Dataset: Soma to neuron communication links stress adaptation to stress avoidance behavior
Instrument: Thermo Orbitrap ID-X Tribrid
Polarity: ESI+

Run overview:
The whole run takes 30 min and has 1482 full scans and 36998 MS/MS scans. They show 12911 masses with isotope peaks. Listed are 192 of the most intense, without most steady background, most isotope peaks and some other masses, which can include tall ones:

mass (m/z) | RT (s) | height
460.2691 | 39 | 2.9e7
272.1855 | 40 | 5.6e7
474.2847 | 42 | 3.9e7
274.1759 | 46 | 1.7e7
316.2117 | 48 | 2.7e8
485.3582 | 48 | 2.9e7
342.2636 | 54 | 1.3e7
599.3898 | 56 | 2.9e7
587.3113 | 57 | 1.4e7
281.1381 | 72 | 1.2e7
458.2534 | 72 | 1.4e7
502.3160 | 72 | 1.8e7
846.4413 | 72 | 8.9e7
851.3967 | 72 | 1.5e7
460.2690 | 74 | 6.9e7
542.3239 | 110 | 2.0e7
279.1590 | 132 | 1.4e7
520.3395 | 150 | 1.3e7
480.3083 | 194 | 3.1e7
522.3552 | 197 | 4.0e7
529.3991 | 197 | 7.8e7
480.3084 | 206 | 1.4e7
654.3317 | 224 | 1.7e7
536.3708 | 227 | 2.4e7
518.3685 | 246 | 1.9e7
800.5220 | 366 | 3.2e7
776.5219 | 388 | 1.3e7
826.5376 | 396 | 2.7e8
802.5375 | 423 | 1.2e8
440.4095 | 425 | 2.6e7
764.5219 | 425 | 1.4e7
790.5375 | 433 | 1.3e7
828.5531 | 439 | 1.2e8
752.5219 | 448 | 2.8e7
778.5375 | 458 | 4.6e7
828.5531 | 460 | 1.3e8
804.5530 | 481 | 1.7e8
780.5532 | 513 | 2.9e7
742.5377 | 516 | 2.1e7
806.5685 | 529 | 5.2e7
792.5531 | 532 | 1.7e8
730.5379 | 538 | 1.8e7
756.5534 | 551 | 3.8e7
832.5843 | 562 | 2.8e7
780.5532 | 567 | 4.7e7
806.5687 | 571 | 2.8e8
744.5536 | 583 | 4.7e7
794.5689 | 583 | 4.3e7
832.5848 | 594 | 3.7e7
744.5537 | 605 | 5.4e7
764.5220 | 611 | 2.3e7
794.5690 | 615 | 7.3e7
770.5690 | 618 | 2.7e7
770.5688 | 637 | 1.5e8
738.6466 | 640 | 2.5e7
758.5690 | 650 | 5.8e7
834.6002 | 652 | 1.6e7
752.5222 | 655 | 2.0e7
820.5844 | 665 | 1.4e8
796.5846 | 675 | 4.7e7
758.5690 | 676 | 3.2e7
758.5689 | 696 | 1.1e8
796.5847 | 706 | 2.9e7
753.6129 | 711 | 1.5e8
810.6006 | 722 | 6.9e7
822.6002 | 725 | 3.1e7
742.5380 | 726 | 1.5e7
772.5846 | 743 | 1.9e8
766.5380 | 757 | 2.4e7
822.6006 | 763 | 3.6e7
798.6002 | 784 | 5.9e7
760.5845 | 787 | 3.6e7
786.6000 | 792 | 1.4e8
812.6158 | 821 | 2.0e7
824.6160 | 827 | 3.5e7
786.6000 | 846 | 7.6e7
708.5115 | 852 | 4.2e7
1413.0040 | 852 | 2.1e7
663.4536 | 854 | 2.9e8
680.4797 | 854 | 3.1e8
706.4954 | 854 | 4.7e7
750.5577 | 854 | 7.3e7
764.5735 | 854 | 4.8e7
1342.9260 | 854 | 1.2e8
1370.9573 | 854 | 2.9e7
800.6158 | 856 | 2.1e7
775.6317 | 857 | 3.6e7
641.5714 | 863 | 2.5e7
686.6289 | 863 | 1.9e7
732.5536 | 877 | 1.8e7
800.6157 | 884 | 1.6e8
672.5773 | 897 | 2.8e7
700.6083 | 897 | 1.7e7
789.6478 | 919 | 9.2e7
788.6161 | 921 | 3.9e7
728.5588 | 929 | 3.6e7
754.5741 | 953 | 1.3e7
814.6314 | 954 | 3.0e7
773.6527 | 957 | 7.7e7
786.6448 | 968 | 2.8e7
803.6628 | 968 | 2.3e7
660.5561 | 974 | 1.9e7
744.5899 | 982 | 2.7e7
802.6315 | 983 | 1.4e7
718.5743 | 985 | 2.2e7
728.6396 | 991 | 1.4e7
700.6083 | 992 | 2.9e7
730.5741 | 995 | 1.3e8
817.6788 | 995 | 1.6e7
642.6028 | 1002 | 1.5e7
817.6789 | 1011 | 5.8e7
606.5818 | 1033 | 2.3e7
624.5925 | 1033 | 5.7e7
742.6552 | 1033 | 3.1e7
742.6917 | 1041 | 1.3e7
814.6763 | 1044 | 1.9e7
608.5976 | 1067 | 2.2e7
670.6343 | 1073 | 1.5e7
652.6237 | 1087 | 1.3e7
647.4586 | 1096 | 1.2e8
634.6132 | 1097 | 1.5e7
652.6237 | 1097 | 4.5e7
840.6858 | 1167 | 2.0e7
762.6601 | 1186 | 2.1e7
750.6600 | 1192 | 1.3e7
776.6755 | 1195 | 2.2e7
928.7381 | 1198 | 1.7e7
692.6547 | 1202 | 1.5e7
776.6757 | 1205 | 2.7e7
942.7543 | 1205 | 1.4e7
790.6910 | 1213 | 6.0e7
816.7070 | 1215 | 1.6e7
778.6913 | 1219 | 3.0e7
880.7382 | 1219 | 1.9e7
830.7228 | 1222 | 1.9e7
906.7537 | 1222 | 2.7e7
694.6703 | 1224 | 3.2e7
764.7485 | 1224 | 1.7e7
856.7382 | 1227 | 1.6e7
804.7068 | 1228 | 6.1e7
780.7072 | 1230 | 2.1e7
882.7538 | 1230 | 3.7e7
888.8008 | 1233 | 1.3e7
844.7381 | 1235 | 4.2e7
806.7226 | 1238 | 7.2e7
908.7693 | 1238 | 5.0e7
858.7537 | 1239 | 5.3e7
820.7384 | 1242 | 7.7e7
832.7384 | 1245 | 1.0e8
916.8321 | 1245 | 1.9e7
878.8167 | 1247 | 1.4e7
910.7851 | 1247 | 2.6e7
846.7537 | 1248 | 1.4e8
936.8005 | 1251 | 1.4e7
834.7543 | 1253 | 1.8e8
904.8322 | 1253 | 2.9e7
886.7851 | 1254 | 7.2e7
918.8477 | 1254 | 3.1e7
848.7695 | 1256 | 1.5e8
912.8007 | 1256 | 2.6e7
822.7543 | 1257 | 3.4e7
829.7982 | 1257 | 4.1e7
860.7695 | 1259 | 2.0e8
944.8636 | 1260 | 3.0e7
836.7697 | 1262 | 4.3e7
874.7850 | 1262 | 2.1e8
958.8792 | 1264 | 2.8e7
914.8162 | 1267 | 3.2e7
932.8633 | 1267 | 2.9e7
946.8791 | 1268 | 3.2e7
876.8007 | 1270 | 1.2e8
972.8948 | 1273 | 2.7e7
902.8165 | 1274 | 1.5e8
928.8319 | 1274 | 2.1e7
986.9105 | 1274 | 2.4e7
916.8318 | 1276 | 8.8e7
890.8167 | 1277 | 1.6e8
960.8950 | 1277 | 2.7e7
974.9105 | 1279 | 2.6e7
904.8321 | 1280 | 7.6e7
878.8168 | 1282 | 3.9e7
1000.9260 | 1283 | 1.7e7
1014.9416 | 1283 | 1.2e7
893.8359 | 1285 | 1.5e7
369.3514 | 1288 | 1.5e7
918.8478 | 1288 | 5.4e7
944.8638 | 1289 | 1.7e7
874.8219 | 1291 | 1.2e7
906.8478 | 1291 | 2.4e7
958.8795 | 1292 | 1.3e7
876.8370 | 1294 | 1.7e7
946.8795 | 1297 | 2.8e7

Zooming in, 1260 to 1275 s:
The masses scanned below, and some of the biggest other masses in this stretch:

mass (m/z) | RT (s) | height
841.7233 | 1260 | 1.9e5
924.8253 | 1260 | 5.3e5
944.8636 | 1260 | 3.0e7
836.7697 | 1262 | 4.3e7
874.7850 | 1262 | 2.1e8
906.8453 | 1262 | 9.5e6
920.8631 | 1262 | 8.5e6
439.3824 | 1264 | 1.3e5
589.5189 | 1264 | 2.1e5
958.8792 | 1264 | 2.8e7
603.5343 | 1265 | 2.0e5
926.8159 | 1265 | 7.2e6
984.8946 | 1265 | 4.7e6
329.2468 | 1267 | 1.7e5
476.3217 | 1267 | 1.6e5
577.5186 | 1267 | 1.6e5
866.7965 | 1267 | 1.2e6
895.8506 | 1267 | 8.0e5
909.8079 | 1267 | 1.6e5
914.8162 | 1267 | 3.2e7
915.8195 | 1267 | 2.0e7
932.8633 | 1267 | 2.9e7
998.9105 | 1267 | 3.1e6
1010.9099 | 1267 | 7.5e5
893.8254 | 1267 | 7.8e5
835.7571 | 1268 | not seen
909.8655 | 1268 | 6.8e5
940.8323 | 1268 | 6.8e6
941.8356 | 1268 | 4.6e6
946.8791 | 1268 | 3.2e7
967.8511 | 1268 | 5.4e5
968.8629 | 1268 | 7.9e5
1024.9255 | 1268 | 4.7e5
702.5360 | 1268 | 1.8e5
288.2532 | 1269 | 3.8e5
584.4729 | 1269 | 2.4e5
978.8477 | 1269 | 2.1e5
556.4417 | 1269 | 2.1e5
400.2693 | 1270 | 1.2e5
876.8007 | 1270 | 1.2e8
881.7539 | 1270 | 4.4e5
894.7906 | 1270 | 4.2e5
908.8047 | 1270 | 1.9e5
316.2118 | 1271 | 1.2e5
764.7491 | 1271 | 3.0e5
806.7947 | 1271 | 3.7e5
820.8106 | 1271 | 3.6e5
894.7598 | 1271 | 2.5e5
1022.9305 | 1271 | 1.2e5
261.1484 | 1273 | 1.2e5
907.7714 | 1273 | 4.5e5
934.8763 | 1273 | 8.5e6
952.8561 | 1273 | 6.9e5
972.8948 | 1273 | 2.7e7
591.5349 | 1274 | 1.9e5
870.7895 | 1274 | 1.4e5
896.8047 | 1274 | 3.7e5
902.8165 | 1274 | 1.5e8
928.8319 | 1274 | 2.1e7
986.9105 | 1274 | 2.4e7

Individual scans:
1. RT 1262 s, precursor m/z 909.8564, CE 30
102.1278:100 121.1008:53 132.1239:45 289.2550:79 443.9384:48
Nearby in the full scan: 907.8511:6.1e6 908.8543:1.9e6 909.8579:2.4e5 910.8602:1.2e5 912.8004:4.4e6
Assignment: Tentative composition C56H113N2O6+. This ion alone may not settle the call.

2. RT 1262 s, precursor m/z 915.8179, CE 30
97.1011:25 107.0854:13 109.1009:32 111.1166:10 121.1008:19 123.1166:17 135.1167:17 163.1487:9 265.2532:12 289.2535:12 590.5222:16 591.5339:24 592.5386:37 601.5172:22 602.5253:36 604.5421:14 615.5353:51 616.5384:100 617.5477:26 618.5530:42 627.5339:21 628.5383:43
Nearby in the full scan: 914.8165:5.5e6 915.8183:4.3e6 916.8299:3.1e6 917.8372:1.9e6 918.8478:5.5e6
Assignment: Composition C58H108NO6+; not identified further. What was isolated is the M+1 isotope of that ion.

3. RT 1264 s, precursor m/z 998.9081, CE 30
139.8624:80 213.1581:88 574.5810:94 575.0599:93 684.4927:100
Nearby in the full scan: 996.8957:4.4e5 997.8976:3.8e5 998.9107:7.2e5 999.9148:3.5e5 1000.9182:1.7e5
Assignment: Tentative composition C64H120NO6+. A better scan would help confirm this. Much of the strong signal is not assigned to this ion.

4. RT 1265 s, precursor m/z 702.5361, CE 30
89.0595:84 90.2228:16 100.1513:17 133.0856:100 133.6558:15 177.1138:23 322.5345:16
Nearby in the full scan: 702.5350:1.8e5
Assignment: Composition C35H76NO12+; not identified further.
Peaks: 177.1138 = C11H15NO+•; 133.0856 = C6H13O3+; 89.0595 = C4H9O2+

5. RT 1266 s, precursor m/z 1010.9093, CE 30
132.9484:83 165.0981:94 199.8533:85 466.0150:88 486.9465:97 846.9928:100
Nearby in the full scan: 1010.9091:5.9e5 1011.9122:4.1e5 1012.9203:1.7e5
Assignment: Tentative composition C65H120NO6+. A better scan would help confirm this. Much of the strong signal is not assigned to this ion.

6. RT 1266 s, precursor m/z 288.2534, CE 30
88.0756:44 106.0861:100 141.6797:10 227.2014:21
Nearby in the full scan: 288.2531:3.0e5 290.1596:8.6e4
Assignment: Lauryl diethanolamide, CCCCCCCCCCCC(=O)N(CCO)CCO or a close isomer (C16H33NO3, [M+H]+).
Peaks: 106.0861 = C4H12NO2+; 88.0756 = C4H10NO+
Chance of each structure for C16H33NO3 [M+H]+: Lauryl diethanolamide, CCCCCCCCCCCC(=O)N(CCO)CCO: 16%; not listed: 84%

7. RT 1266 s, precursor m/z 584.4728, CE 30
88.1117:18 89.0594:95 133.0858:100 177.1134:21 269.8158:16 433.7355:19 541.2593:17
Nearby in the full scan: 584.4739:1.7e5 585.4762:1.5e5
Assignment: Small ions: 133.0858 C6H13O3+, 89.0594 C4H9O2+, 88.1117 C5H14N+. Often a marker: 133.0858 (polyethylene glycol unit), 89.0594 (polyethylene glycol unit); isomers are possible.

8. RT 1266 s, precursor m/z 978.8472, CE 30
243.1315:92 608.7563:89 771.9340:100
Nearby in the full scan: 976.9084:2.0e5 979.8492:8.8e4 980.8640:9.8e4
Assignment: Tentative composition C61H113NNaO6+. This ion alone may not settle the call. Much of the strong signal is not assigned to this ion.

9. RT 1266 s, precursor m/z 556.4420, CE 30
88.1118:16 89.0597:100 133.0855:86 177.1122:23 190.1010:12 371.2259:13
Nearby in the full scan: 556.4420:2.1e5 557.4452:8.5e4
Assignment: Likely Octaethylene glycol monododecyl ether, CCCCCCCCCCCCOCCOCCOCCOCCOCCOCCOCCOCCO or a close isomer (C28H58O9, [M+NH4]+). Class: Organooxygen compounds.
Peaks: 371.2259 = C16H35O9+; 177.1122 = C8H17O4+; 133.0855 = C6H13O3+; 89.0597 = C4H9O2+

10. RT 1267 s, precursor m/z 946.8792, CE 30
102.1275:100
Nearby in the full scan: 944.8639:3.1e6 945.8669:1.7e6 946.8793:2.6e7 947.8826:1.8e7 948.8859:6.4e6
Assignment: Tentative composition C60H116NO6+. A better scan would help confirm this.

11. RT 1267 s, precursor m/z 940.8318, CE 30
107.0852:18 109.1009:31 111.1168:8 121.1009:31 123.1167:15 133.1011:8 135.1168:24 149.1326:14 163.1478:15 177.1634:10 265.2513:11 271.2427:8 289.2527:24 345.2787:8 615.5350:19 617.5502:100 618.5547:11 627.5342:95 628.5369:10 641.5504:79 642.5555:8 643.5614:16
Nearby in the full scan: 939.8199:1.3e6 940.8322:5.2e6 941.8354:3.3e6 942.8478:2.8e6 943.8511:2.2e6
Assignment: [M+NH4]+ of TG 57:5, C60H106O6 (rule-based lipid annotation). Only the total of carbons and double bonds is known.
Peaks: 641.5504 = C42H73O4+; 627.5342 = C41H71O4+; 617.5502 = C40H73O4+; 615.5350 = C40H71O4+; 345.2787 = C23H37O2+; 289.2527 = C20H33O+; 265.2513 = C18H33O+; 177.1634 = C13H21+; 163.1478 = C12H19+; 149.1326 = C11H17+; 135.1168 = C10H15+; 133.1011 = C10H13+; 123.1167 = C9H15+; 121.1009 = C9H13+; 111.1168 = C8H15+; 109.1009 = C8H13+; 107.0852 = C8H11+

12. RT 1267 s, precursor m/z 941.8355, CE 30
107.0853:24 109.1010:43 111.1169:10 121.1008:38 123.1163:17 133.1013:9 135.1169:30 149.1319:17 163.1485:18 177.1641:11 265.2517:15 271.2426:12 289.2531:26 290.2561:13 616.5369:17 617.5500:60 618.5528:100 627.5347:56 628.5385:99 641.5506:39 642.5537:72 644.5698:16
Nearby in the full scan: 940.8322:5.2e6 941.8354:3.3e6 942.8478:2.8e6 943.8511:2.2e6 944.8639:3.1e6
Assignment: Tentative composition C60H110NO6+. What was isolated is the M+1 isotope of that ion.

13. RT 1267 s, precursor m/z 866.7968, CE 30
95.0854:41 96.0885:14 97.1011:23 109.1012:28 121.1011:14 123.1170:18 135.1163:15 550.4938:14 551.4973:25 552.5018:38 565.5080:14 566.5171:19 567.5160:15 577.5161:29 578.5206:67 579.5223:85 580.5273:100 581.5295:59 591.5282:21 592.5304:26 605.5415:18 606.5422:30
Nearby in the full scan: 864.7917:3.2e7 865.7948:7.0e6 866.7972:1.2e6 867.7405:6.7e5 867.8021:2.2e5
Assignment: Tentative composition C54H106NO6+. What was isolated is the M+2 isotope of that ion.

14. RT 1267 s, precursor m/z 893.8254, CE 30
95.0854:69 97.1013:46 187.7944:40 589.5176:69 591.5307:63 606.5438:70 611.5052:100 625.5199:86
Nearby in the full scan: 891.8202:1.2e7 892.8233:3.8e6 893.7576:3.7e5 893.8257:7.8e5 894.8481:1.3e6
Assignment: Tentative composition C55H109N2O6+. This ion alone may not settle the call.

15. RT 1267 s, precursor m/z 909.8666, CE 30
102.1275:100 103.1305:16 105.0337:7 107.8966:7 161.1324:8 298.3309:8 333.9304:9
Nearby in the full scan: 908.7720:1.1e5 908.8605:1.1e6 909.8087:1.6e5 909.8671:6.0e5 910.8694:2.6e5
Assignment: Composition C57H114NO6+; not identified further. What was isolated is the M+1 isotope of that ion.

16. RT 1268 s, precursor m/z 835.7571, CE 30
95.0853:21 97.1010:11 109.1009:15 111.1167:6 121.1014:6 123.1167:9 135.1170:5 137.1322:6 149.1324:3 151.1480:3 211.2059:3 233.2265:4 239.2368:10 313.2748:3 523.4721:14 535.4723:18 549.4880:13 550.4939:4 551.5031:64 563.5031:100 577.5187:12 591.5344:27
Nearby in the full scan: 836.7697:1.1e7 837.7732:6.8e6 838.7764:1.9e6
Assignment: Tentative composition C52H100NO6+.

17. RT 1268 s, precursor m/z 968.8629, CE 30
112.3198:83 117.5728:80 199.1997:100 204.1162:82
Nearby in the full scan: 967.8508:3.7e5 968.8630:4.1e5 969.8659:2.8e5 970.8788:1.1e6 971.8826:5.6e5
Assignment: Tentative composition C62H114NO6+. A better scan would help confirm this. Much of the strong signal is not assigned to this ion.

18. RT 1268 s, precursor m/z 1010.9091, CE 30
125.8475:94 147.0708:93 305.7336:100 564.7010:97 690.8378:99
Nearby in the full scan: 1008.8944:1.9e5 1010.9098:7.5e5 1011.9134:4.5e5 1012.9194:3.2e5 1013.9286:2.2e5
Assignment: Tentative composition C65H120NO6+. A better scan would help confirm this. Much of the strong signal is not assigned to this ion.

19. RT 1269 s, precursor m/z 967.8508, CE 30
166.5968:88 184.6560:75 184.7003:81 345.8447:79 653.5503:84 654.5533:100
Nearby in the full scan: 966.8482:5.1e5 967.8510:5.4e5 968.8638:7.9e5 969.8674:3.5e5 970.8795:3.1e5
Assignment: Tentative composition C62H112NO6+. What was isolated is the M+1 isotope of that ion.

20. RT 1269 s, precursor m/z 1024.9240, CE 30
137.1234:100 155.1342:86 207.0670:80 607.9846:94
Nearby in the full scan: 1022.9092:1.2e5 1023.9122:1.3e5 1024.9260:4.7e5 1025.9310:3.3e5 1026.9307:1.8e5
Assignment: Tentative composition C66H122NO6+. A better scan would help confirm this. Much of the strong signal is not assigned to this ion.

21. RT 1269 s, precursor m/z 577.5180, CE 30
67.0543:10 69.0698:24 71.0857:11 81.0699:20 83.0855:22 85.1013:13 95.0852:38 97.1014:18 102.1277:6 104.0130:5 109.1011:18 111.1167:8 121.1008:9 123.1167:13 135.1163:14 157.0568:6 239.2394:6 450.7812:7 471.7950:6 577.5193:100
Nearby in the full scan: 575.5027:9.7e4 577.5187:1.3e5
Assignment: Composition C37H69O4+; not identified further.
Peaks: 577.5193 = precursor; 135.1163 = C10H15+; 123.1167 = C9H15+; 121.1008 = C9H13+; 111.1167 = C8H15+; 109.1011 = C8H13+; 97.1014 = C7H13+; 95.0852 = C7H11+; 85.1013 = C6H13+; 83.0855 = C6H11+; 81.0699 = C6H9+; 71.0857 = C5H11+; 69.0698 = C5H9+; 67.0543 = C5H7+

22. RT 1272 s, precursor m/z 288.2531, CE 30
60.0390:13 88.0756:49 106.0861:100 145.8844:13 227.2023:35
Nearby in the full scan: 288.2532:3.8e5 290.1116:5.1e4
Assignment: Lauryl diethanolamide, CCCCCCCCCCCC(=O)N(CCO)CCO or a close isomer (C16H33NO3, [M+H]+).
Peaks: 106.0861 = C4H12NO2+; 88.0756 = C4H10NO+
Chance of each structure for C16H33NO3 [M+H]+: Lauryl diethanolamide, CCCCCCCCCCCC(=O)N(CCO)CCO: 16%; not listed: 84%

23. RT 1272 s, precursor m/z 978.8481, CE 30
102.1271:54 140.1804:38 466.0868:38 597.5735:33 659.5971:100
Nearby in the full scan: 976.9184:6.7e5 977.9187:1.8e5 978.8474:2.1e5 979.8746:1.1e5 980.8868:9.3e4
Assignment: Composition C63H112NO6+; not identified further.
Peaks: 659.5971 = C43H79O4+

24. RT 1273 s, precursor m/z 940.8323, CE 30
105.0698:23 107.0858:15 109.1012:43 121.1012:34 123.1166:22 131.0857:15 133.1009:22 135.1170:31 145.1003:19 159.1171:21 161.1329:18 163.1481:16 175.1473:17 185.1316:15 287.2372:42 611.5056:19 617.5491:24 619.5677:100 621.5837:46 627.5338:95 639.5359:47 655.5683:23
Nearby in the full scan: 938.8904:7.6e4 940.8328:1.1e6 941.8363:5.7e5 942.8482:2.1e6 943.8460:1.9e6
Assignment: Composition C60H110NO6+; not identified further. Class: Glycerolipids.
Peaks: 627.5338 = C41H71O4+; 621.5837 = C43H75NO+•; 619.5677 = C43H73NO+•; 617.5491 = C40H73O4+; 287.2372 = C20H31O+; 185.1316 = C14H17+; 175.1473 = C13H19+; 163.1481 = C12H19+; 161.1329 = C12H17+; 159.1171 = C12H15+; 145.1003 = C11H13+; 135.1170 = C10H15+; 133.1009 = C10H13+; 131.0857 = C10H11+; 123.1166 = C9H15+; 121.1012 = C9H13+; 109.1012 = C8H13+; 107.0858 = C8H11+; 105.0698 = C8H9+

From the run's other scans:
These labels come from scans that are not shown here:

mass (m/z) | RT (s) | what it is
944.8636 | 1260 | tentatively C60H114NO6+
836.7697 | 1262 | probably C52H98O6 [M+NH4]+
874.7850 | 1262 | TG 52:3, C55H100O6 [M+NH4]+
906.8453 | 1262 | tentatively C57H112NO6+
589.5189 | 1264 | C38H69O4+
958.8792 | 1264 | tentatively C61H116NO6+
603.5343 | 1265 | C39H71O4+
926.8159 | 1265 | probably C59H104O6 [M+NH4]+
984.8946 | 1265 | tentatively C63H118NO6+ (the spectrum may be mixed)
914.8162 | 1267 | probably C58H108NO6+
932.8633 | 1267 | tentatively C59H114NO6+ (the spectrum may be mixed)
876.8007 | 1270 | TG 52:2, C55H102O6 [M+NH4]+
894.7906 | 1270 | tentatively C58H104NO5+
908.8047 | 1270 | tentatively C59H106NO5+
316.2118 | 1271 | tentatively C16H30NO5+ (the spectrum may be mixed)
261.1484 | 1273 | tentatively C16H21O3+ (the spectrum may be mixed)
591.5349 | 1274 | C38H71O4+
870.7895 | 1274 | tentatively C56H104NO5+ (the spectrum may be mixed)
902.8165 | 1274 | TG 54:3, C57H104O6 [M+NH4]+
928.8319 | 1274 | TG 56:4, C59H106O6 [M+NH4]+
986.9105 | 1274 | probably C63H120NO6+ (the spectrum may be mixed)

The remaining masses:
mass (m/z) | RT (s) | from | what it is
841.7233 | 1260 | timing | probably [M+Na]+ of the molecule that gives 836.7697 (C52H98O6)
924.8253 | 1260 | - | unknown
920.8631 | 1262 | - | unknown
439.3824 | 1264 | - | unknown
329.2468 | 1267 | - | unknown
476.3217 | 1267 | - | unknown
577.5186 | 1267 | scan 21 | C37H69O4+
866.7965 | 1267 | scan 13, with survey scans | probably an isotope peak of 862.7852
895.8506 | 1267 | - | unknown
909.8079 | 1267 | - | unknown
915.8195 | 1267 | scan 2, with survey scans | probably an isotope peak of 914.8162
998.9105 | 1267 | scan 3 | tentatively C64H120NO6+ (the spectrum may be mixed)
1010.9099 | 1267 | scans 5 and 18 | tentatively C65H120NO6+ (the spectrum may be mixed)
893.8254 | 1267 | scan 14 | tentatively C55H109N2O6+
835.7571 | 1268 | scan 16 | perhaps an isotope peak of C52H100NO6+ (not in the survey scan, so doubtful)
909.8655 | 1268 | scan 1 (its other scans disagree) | tentatively C56H113N2O6+
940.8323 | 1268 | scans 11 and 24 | TG 57:5, C60H106O6 [M+NH4]+
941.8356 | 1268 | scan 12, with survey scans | probably an isotope peak of 940.8323
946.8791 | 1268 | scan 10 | tentatively C60H116NO6+
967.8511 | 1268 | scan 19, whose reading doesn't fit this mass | unknown
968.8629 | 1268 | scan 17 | tentatively C62H114NO6+ (the spectrum may be mixed)
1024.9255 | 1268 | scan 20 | tentatively C66H122NO6+ (the spectrum may be mixed)
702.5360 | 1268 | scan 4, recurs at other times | C35H76NO12+ (perhaps background, or a peak's tail)
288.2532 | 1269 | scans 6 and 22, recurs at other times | Lauryl diethanolamide or an isomer, C16H33NO3 [M+H]+, usually a lab contaminant (perhaps background, or a peak's tail)
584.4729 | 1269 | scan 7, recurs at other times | unknown (perhaps background, or a peak's tail)
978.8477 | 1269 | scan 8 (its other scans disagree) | tentatively C61H113NNaO6+ (the spectrum may be mixed)
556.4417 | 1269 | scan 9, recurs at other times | likely Octaethylene glycol monododecyl ether or an isomer, C28H58O9 [M+NH4]+, usually a lab contaminant (perhaps background, or a peak's tail)
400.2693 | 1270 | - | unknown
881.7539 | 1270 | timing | probably [M+Na]+ of the molecule that gives 876.8007 (TG 52:2)
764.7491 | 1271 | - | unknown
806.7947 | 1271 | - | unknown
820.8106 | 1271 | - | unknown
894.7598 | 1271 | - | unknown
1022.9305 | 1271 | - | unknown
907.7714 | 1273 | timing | probably [M+Na]+ of the molecule that gives 902.8165 (TG 54:3)
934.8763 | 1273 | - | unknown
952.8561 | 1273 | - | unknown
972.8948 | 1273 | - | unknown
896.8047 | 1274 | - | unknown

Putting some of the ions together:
- At 1262 s, 2 masses probably come from one molecule, C52H98O6: 836.7697 [M+NH4]+ and 841.7233 [M+Na]+.
- At 1270 s, 2 masses probably come from one molecule, TG 52:2 (C55H102O6): 876.8007 [M+NH4]+ and 881.7539 [M+Na]+.
- At 1274 s, 2 masses probably come from one molecule, TG 54:3 (C57H104O6): 902.8165 [M+NH4]+ and 907.7714 [M+Na]+.